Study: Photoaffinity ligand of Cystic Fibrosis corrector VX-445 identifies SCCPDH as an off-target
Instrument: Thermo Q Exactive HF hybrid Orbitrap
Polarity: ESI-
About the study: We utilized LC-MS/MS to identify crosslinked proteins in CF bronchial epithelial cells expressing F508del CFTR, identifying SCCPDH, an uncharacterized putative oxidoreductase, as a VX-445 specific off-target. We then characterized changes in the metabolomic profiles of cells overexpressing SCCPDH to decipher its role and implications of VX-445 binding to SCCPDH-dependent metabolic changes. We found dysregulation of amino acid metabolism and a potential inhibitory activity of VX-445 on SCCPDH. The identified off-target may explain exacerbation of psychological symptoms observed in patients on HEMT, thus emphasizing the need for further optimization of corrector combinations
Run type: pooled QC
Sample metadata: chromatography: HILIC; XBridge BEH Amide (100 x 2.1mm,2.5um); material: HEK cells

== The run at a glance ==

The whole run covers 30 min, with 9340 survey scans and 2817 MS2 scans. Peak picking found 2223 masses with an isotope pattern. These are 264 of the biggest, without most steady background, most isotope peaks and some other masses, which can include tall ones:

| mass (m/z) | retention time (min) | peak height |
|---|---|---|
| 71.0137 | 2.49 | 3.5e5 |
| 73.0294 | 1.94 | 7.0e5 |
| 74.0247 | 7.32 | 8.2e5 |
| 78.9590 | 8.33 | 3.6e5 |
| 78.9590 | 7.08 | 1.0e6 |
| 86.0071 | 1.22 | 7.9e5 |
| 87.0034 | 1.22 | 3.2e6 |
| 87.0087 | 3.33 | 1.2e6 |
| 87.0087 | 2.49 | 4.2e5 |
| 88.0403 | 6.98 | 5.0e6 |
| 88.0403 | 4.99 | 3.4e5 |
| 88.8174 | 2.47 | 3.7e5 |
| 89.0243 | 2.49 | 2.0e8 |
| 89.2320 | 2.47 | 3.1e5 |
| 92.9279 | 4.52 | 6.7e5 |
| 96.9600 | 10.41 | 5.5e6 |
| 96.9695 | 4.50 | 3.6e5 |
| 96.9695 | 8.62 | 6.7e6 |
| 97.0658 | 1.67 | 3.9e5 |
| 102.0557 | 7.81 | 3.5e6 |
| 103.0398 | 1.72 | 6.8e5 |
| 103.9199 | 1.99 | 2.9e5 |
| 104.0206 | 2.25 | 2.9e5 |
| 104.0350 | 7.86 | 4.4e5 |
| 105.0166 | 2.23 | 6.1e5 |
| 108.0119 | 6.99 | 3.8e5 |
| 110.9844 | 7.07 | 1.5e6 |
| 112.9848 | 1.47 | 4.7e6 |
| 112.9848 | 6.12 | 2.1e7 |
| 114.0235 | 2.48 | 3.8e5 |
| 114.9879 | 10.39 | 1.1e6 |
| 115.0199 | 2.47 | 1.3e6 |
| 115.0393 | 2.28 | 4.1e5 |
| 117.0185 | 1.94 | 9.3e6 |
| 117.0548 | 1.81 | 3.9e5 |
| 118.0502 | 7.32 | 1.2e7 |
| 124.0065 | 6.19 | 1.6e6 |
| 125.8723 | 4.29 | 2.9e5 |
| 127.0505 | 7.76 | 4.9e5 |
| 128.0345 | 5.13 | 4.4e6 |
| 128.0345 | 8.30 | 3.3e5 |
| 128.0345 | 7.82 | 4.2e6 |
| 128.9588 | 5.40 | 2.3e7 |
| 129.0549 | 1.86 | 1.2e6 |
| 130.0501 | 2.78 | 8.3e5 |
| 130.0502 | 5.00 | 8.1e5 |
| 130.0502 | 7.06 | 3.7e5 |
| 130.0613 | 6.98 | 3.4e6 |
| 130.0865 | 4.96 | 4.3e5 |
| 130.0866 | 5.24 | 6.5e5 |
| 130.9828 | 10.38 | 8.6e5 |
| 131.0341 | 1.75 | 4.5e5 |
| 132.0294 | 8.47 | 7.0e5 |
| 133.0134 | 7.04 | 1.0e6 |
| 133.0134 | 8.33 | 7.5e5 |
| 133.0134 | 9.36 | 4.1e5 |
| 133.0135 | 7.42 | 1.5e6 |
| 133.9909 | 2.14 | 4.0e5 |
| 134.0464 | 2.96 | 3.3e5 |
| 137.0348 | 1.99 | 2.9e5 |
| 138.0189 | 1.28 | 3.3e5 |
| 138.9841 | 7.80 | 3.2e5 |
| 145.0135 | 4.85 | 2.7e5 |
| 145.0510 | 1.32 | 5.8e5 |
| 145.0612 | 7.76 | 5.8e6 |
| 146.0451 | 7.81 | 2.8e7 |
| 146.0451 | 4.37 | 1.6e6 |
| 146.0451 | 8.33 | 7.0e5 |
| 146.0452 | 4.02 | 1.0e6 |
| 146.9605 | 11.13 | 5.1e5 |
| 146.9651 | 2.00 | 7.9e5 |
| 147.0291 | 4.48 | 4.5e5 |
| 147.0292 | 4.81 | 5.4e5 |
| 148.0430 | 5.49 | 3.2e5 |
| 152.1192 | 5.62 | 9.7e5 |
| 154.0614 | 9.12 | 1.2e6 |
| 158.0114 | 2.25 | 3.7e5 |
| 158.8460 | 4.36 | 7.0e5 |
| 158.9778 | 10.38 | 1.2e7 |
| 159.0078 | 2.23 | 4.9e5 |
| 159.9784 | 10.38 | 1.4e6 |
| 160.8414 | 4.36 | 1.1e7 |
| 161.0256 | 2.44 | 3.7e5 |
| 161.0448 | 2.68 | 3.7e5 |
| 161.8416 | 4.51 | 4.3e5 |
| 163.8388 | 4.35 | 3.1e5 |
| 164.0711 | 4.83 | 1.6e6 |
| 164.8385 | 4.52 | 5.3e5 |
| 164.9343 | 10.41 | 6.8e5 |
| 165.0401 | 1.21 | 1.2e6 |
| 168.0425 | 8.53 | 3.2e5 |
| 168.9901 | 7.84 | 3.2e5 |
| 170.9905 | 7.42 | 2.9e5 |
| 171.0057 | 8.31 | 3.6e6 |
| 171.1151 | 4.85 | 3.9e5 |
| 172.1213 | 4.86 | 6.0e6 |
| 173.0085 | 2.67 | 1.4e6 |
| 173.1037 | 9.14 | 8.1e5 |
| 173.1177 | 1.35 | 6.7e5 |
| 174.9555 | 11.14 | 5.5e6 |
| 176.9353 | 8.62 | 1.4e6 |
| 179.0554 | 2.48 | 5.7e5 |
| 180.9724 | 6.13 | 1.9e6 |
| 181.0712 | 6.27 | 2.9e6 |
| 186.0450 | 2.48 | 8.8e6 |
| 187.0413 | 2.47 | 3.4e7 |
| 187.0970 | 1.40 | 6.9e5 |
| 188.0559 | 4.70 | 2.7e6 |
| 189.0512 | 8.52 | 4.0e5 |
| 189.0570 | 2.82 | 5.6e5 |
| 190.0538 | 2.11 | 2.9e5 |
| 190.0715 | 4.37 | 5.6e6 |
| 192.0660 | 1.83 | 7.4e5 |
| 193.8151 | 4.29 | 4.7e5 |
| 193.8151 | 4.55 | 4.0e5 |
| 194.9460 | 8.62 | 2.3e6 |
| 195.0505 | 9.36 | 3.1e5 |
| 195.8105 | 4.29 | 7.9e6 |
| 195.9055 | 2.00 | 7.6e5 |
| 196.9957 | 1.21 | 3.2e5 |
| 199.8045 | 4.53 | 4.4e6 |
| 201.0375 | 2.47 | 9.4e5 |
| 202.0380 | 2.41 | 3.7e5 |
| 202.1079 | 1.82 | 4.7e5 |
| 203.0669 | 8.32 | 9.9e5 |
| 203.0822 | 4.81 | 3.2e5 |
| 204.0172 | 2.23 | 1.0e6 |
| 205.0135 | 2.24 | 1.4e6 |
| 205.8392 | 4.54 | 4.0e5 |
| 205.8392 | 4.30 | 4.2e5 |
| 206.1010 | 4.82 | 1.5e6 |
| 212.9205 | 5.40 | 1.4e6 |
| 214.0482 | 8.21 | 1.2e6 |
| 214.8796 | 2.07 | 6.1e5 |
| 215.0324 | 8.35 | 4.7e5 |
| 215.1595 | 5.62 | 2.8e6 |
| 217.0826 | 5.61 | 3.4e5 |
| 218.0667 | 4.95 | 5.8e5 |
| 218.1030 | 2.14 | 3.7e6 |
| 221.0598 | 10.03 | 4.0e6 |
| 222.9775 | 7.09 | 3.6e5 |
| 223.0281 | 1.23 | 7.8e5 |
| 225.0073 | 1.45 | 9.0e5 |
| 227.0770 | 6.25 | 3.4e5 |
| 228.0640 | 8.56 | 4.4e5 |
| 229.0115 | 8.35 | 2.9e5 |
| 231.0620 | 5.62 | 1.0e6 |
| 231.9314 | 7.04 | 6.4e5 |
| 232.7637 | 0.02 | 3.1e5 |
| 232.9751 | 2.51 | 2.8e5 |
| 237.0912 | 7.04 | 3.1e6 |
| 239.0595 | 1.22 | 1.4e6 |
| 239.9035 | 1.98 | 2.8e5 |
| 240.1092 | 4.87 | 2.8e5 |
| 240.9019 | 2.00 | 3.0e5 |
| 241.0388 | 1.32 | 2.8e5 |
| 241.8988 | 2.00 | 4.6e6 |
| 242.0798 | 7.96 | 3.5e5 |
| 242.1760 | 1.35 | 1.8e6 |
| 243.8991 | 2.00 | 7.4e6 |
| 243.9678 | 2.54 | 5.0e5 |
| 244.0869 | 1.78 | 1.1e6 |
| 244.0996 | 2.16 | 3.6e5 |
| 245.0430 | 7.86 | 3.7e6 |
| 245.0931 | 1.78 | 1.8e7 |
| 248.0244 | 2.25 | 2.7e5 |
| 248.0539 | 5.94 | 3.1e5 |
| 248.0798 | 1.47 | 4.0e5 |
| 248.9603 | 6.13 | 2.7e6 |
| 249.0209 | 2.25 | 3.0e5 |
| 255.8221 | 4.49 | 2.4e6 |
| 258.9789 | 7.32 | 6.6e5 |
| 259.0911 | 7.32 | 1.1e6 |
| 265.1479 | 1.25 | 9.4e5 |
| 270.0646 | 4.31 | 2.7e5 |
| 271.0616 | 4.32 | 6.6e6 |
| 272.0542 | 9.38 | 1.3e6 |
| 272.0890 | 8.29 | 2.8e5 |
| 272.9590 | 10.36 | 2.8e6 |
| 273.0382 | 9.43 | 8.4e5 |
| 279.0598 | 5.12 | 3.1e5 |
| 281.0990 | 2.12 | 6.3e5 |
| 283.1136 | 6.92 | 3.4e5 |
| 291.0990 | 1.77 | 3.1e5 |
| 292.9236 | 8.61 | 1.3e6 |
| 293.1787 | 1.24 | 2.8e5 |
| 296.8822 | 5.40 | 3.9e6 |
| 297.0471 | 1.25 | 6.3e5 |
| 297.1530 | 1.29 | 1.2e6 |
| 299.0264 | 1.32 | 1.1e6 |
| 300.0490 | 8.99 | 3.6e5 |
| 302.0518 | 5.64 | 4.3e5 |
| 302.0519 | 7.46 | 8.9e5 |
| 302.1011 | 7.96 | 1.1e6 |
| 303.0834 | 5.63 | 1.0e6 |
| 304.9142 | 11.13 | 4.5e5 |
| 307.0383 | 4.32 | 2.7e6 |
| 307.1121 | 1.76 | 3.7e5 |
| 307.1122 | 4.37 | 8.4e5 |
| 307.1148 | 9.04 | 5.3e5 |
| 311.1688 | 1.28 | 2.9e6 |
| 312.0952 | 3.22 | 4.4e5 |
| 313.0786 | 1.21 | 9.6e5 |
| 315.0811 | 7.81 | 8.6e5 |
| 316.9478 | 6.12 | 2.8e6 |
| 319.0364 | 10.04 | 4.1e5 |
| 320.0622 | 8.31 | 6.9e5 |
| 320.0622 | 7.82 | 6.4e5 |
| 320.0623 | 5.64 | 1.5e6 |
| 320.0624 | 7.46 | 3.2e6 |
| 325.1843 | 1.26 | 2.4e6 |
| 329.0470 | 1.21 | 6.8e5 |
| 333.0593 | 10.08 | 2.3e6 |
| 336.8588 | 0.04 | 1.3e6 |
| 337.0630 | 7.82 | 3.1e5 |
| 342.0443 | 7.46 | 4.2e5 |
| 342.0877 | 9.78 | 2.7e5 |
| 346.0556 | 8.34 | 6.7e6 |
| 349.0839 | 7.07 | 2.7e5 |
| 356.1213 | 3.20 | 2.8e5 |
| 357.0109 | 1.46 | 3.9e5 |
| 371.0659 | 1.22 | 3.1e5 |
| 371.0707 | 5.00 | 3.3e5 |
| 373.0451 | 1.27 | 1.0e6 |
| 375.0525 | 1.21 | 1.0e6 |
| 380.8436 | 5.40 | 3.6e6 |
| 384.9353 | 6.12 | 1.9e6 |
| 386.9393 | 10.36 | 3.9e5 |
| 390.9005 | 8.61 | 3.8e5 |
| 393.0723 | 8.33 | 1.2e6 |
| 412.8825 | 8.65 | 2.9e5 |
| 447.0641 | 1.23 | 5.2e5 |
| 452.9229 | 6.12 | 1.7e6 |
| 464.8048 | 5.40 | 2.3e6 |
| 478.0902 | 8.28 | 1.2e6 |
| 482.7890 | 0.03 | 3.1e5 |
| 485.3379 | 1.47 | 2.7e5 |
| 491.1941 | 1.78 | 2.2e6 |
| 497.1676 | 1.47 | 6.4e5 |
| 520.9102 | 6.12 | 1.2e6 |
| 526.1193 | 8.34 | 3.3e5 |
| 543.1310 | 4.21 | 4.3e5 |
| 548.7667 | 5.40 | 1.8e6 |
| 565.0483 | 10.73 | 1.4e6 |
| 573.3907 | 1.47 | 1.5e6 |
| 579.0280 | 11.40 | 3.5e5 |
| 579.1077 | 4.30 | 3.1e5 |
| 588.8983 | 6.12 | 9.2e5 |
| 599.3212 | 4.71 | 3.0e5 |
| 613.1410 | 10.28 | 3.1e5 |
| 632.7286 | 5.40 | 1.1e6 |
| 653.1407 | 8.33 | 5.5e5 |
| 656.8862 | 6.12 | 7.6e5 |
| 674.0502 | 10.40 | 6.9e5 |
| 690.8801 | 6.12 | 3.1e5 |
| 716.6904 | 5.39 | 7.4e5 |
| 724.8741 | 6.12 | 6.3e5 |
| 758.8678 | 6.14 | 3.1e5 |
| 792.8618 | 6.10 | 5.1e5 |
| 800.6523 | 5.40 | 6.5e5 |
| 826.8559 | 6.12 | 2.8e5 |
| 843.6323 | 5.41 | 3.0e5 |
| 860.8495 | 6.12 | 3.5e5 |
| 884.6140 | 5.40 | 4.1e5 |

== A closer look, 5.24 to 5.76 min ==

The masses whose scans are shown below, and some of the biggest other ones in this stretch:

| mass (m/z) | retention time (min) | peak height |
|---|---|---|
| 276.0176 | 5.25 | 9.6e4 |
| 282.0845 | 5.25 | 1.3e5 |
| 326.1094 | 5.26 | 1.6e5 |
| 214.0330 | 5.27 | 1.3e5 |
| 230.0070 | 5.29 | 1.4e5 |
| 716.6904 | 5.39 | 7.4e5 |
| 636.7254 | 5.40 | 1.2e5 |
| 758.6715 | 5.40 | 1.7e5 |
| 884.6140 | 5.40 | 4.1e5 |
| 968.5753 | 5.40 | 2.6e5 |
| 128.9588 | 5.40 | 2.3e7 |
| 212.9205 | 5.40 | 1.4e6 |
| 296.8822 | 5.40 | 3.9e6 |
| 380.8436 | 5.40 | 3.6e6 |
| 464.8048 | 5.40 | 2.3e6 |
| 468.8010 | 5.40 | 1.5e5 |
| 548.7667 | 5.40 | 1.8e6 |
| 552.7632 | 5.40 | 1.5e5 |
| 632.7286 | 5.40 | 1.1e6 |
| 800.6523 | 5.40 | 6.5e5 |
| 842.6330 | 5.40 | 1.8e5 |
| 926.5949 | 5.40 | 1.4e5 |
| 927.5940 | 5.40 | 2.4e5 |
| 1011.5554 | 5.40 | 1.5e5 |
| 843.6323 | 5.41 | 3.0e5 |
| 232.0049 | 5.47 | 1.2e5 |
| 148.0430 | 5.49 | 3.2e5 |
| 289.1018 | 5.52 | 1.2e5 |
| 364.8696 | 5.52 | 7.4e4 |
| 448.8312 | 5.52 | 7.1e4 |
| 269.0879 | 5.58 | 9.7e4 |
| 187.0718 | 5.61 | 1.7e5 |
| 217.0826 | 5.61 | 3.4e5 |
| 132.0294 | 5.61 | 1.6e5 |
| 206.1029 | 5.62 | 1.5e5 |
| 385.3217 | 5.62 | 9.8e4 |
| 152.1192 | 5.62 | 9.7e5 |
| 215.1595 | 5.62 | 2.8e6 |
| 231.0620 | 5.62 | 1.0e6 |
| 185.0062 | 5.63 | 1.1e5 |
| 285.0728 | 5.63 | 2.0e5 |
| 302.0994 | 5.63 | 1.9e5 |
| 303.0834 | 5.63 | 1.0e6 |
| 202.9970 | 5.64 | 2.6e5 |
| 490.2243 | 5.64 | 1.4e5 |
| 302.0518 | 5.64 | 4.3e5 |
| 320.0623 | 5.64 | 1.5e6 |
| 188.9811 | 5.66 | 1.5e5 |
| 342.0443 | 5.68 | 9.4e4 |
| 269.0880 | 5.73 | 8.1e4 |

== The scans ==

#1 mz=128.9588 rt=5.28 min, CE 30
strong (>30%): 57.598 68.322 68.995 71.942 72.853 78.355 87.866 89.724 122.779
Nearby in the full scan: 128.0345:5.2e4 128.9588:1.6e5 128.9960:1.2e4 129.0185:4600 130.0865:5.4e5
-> Tentative composition C3HN2S2-. Some main peaks are unassigned, so the spectrum may be mixed.

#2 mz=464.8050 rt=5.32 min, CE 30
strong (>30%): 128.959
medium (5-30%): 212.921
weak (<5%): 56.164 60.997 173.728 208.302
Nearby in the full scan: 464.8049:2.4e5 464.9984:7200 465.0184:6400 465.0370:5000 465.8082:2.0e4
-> Reads as inorganic or metal-containing ion. A better scan would help confirm this.

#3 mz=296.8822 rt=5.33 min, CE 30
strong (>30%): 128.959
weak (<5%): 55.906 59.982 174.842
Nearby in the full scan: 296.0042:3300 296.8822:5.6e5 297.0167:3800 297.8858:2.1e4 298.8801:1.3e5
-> Reads as inorganic or metal-containing ion.

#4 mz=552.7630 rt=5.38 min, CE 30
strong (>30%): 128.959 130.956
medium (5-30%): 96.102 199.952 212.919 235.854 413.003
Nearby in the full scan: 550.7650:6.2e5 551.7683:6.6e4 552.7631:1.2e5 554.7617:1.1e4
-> Reads as inorganic or metal-containing ion. A better scan would help confirm this.

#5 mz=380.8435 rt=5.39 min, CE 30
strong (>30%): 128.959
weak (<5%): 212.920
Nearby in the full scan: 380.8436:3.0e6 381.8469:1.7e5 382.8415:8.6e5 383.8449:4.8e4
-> Reads as inorganic or metal-containing ion.

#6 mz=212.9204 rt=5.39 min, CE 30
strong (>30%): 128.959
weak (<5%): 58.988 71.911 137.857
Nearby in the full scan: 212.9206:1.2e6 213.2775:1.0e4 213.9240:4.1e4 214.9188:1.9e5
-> Reads as inorganic or metal-containing ion.

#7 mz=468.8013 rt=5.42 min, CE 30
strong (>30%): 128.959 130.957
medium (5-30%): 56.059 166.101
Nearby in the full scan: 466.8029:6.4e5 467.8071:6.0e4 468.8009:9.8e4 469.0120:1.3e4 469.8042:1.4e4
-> Reads as inorganic or metal-containing ion.

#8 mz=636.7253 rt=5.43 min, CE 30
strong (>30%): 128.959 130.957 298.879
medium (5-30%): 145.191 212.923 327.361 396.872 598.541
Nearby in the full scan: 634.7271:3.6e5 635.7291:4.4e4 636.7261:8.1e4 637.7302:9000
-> Reads as inorganic or metal-containing ion.

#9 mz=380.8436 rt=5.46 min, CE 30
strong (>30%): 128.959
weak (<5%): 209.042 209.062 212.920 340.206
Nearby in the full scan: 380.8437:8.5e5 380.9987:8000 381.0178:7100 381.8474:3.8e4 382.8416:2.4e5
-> Reads as inorganic or metal-containing ion.

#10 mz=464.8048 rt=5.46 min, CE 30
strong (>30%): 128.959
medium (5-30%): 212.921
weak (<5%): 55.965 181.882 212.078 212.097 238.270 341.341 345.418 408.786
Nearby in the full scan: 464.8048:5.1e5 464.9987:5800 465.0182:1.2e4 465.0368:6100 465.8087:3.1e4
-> Reads as inorganic or metal-containing ion.

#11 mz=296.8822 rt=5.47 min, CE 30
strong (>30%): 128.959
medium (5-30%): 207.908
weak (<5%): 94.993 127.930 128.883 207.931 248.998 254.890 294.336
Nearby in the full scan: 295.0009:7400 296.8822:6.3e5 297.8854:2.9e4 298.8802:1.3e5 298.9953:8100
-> Reads as inorganic or metal-containing ion.

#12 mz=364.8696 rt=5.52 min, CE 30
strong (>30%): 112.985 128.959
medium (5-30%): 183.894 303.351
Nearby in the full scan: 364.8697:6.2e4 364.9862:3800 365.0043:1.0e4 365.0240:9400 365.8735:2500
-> Reads as inorganic or metal-containing ion.

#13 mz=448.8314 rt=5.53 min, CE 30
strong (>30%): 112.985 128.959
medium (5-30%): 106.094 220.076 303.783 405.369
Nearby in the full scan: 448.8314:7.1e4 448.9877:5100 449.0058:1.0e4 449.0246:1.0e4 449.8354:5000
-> Reads as inorganic or metal-containing ion.

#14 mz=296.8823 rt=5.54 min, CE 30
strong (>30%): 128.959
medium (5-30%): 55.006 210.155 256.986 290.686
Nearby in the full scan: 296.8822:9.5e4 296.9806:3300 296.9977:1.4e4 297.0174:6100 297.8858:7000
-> Reads as inorganic or metal-containing ion.

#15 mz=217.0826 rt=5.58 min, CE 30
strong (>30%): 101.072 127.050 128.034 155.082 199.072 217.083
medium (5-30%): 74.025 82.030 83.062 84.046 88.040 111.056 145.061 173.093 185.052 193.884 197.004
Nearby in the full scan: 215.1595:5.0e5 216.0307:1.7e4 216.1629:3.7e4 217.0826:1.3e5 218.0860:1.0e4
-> Tentatively N-lactoylglutamine, CC(O)C(=O)NC(CCC(N)=O)C(=O)O (C8H14N2O5, [M-H]-).
Annotated peaks:
  74.025: C2H4NO2-
  82.030: C4H4NO-
  83.062: C4H7N2-
  84.046: C4H6NO-
  88.040: C3H6NO2-
  101.072: C4H9N2O-
  111.056: C5H7N2O-
  127.050: C5H7N2O2-
  128.034: C5H6NO3-
  145.061: C5H9N2O3-
  155.082: C7H11N2O2-
  173.093: C7H13N2O3-
  199.072: C8H11N2O4-
  217.083: precursor
Structure candidates for C8H14N2O5 [M-H]-, most likely first:
  N-lactoylglutamine, CC(O)C(=O)NC(CCC(N)=O)C(=O)O: 0.68
  other: 0.32

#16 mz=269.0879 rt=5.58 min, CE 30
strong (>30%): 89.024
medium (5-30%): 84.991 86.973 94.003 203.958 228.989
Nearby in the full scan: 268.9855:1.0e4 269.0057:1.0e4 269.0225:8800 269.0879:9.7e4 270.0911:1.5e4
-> Tentative composition C9H17O9-. A better scan would help confirm this.
Annotated peaks:
  89.024: C3H5O3-

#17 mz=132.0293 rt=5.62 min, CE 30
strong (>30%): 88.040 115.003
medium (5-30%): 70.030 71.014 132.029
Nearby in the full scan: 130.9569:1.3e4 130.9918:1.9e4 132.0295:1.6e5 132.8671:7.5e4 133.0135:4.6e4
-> [M-H]- of C4H7NO4; probably Aspartic acid, NC(CC(=O)O)C(=O)O or a near isomer. Likely class: Carboxylic acids and derivatives.
Annotated peaks:
  70.030: C3H4NO-
  71.014: C3H3O2-
  88.040: C3H6NO2-
  115.003: C4H3O4-
  132.029: precursor
Structure candidates for C4H7NO4 [M-H]-, most likely first:
  Aspartic acid, NC(CC(=O)O)C(=O)O: 0.27
  other: 0.73

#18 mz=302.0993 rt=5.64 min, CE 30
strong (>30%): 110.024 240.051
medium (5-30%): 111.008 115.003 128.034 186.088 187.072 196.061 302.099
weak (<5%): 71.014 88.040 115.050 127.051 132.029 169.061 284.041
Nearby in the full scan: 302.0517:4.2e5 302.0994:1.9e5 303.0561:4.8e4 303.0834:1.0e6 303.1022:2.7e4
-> Formula candidates: C11H16N3O7- 0.71. If right, neutral C11H17N3O7, [M-H]-. Assuming C11H16N3O7-: fragment formulas: 240.051 C10H10NO6-, 196.061 C9H10NO4-, 187.072 C7H11N2O4-, 186.088 C7H12N3O3-, 128.034 C5H6NO3-, 127.051 C5H7N2O2-, 115.003 C4H3O4-, 111.008 C5H3O3-, 110.024 C5H4NO2-. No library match. The spectrum may be mixed.

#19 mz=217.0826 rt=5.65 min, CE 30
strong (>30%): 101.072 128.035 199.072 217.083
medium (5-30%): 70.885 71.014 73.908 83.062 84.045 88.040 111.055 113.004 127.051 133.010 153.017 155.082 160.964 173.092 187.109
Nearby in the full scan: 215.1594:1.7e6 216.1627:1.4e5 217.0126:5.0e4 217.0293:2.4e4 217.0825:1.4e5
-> Tentatively N-lactoylglutamine, CC(O)C(=O)NC(CCC(N)=O)C(=O)O (C8H14N2O5, [M-H]-). Likely class: Carboxylic acids and derivatives.
Annotated peaks:
  71.014: C3H3O2-
  83.062: C4H7N2-
  84.045: C4H6NO-
  88.040: C3H6NO2-
  101.072: C4H9N2O-
  111.055: C5H7N2O-
  127.051: C5H7N2O2-
  128.035: C5H6NO3-
  155.082: C7H11N2O2-
  173.092: C7H13N2O3-
  199.072: C8H11N2O4-
  217.083: precursor
Structure candidates for C8H14N2O5 [M-H]-, most likely first:
  N-lactoylglutamine, CC(O)C(=O)NC(CCC(N)=O)C(=O)O: 0.66
  other: 0.34

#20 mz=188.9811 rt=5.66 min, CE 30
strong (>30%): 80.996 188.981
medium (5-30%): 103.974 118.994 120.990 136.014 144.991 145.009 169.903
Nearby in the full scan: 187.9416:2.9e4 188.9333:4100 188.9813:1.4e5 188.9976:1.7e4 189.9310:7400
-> Likely formula C4H2F4O4 ([M-H]-, ion C4HF4O4-).
Annotated peaks:
  80.996: C2F3-
  118.994: C4HF2O2-
  144.991: C3HF4O2-
  188.981: precursor
Structure candidates, most likely first:
  2,2,3,3-tetrafluorobutanedioic acid, O=C(O)C(F)(F)C(F)(F)C(=O)O as [M-H]-: 0.49
  fluoro 2,3,3-trifluoroprop-2-enoate, O=C(OF)C(F)=C(F)F as [M+HCOO]-: 0.06
  other: 0.45

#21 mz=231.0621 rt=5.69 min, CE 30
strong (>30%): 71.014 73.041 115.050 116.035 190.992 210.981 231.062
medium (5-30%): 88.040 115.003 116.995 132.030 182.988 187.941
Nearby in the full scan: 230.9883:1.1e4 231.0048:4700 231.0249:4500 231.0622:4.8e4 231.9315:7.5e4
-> Tentatively 2-[(2-acetamidoacetyl)amino]butanedioic acid, CC(=O)NCC(=O)NC(CC(=O)O)C(=O)O or a related isomer (C8H12N2O6, [M-H]-). Likely class: Carboxylic acids and derivatives.
Annotated peaks:
  71.014: C3H3O2-
  73.041: C2H5N2O-
  88.040: C3H6NO2-
  115.003: C4H3O4-
  115.050: C4H7N2O2-
  116.035: C4H6NO3-
  116.995: C2HN2O4-
  132.030: C4H6NO4-
  231.062: precursor

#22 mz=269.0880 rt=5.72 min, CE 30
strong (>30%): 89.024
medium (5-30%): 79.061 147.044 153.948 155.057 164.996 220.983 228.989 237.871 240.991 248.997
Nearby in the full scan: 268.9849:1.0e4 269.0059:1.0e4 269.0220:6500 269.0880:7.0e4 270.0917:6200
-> Tentative composition C9H17O9-. A better scan would help confirm this.

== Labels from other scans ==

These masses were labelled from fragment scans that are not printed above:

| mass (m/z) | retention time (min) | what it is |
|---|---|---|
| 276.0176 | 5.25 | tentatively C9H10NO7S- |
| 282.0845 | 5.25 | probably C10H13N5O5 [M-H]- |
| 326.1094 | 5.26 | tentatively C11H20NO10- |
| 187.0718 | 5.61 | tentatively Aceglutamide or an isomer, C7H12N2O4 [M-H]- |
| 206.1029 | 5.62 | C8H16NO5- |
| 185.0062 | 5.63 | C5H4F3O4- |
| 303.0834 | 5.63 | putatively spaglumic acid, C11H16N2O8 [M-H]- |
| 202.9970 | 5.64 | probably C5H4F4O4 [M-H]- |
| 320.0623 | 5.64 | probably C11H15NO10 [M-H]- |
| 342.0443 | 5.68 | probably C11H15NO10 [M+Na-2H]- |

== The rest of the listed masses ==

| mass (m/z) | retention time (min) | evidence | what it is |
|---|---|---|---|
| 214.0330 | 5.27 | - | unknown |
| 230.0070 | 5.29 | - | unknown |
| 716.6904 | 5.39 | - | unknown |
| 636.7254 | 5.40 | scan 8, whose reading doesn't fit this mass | unknown |
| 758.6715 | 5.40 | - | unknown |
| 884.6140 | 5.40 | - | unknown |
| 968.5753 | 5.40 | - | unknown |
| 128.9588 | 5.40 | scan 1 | tentatively C3HN2S2- (the spectrum may be mixed) |
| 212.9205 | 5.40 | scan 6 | probably an inorganic or metal-containing ion |
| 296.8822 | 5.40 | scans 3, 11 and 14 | probably an inorganic or metal-containing ion |
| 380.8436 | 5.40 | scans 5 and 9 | probably an inorganic or metal-containing ion |
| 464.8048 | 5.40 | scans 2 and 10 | probably an inorganic or metal-containing ion |
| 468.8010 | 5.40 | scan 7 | probably an inorganic or metal-containing ion |
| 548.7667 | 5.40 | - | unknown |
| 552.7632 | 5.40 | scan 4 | probably an inorganic or metal-containing ion |
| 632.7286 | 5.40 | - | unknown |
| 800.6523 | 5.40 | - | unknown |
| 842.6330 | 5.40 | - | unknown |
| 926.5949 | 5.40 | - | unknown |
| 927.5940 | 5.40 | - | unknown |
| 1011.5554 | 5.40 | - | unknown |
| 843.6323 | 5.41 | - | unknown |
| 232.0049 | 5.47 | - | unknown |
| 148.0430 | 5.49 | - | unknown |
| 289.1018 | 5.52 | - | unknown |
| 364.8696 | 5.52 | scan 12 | probably an inorganic or metal-containing ion |
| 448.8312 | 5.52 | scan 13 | probably an inorganic or metal-containing ion |
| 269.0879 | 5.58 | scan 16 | tentatively C9H17O9- |
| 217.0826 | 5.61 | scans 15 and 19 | tentatively N-lactoylglutamine, C8H14N2O5 [M-H]- |
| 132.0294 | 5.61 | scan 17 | likely Aspartic acid or an isomer, C4H7NO4 [M-H]- |
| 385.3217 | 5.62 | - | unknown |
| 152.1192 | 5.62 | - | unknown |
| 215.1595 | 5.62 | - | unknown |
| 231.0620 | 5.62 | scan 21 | tentatively 2-[(2-acetamidoacetyl)amino]butanedioic acid or an isomer, C8H12N2O6 [M-H]- |
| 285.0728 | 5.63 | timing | probably [M-H-H2O]- of the molecule that gives 303.0834 (putatively spaglumic acid) |
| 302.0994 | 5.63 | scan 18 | unknown |
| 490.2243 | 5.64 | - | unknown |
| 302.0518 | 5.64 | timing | probably [M-H-H2O]- of the molecule that gives 320.0623 (C11H15NO10) |
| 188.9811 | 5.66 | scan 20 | probably C4H2F4O4 [M-H]- |
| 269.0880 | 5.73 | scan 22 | tentatively C9H17O9- |

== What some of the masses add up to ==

- At 5.63 min, 2 masses probably come from one molecule, putatively spaglumic acid (C11H16N2O8): 303.0834 [M-H]- and 285.0728 [M-H-H2O]-.
- At 5.64 min, 2 masses probably come from one molecule, C11H15NO10: 320.0623 [M-H]- and 302.0518 [M-H-H2O]-.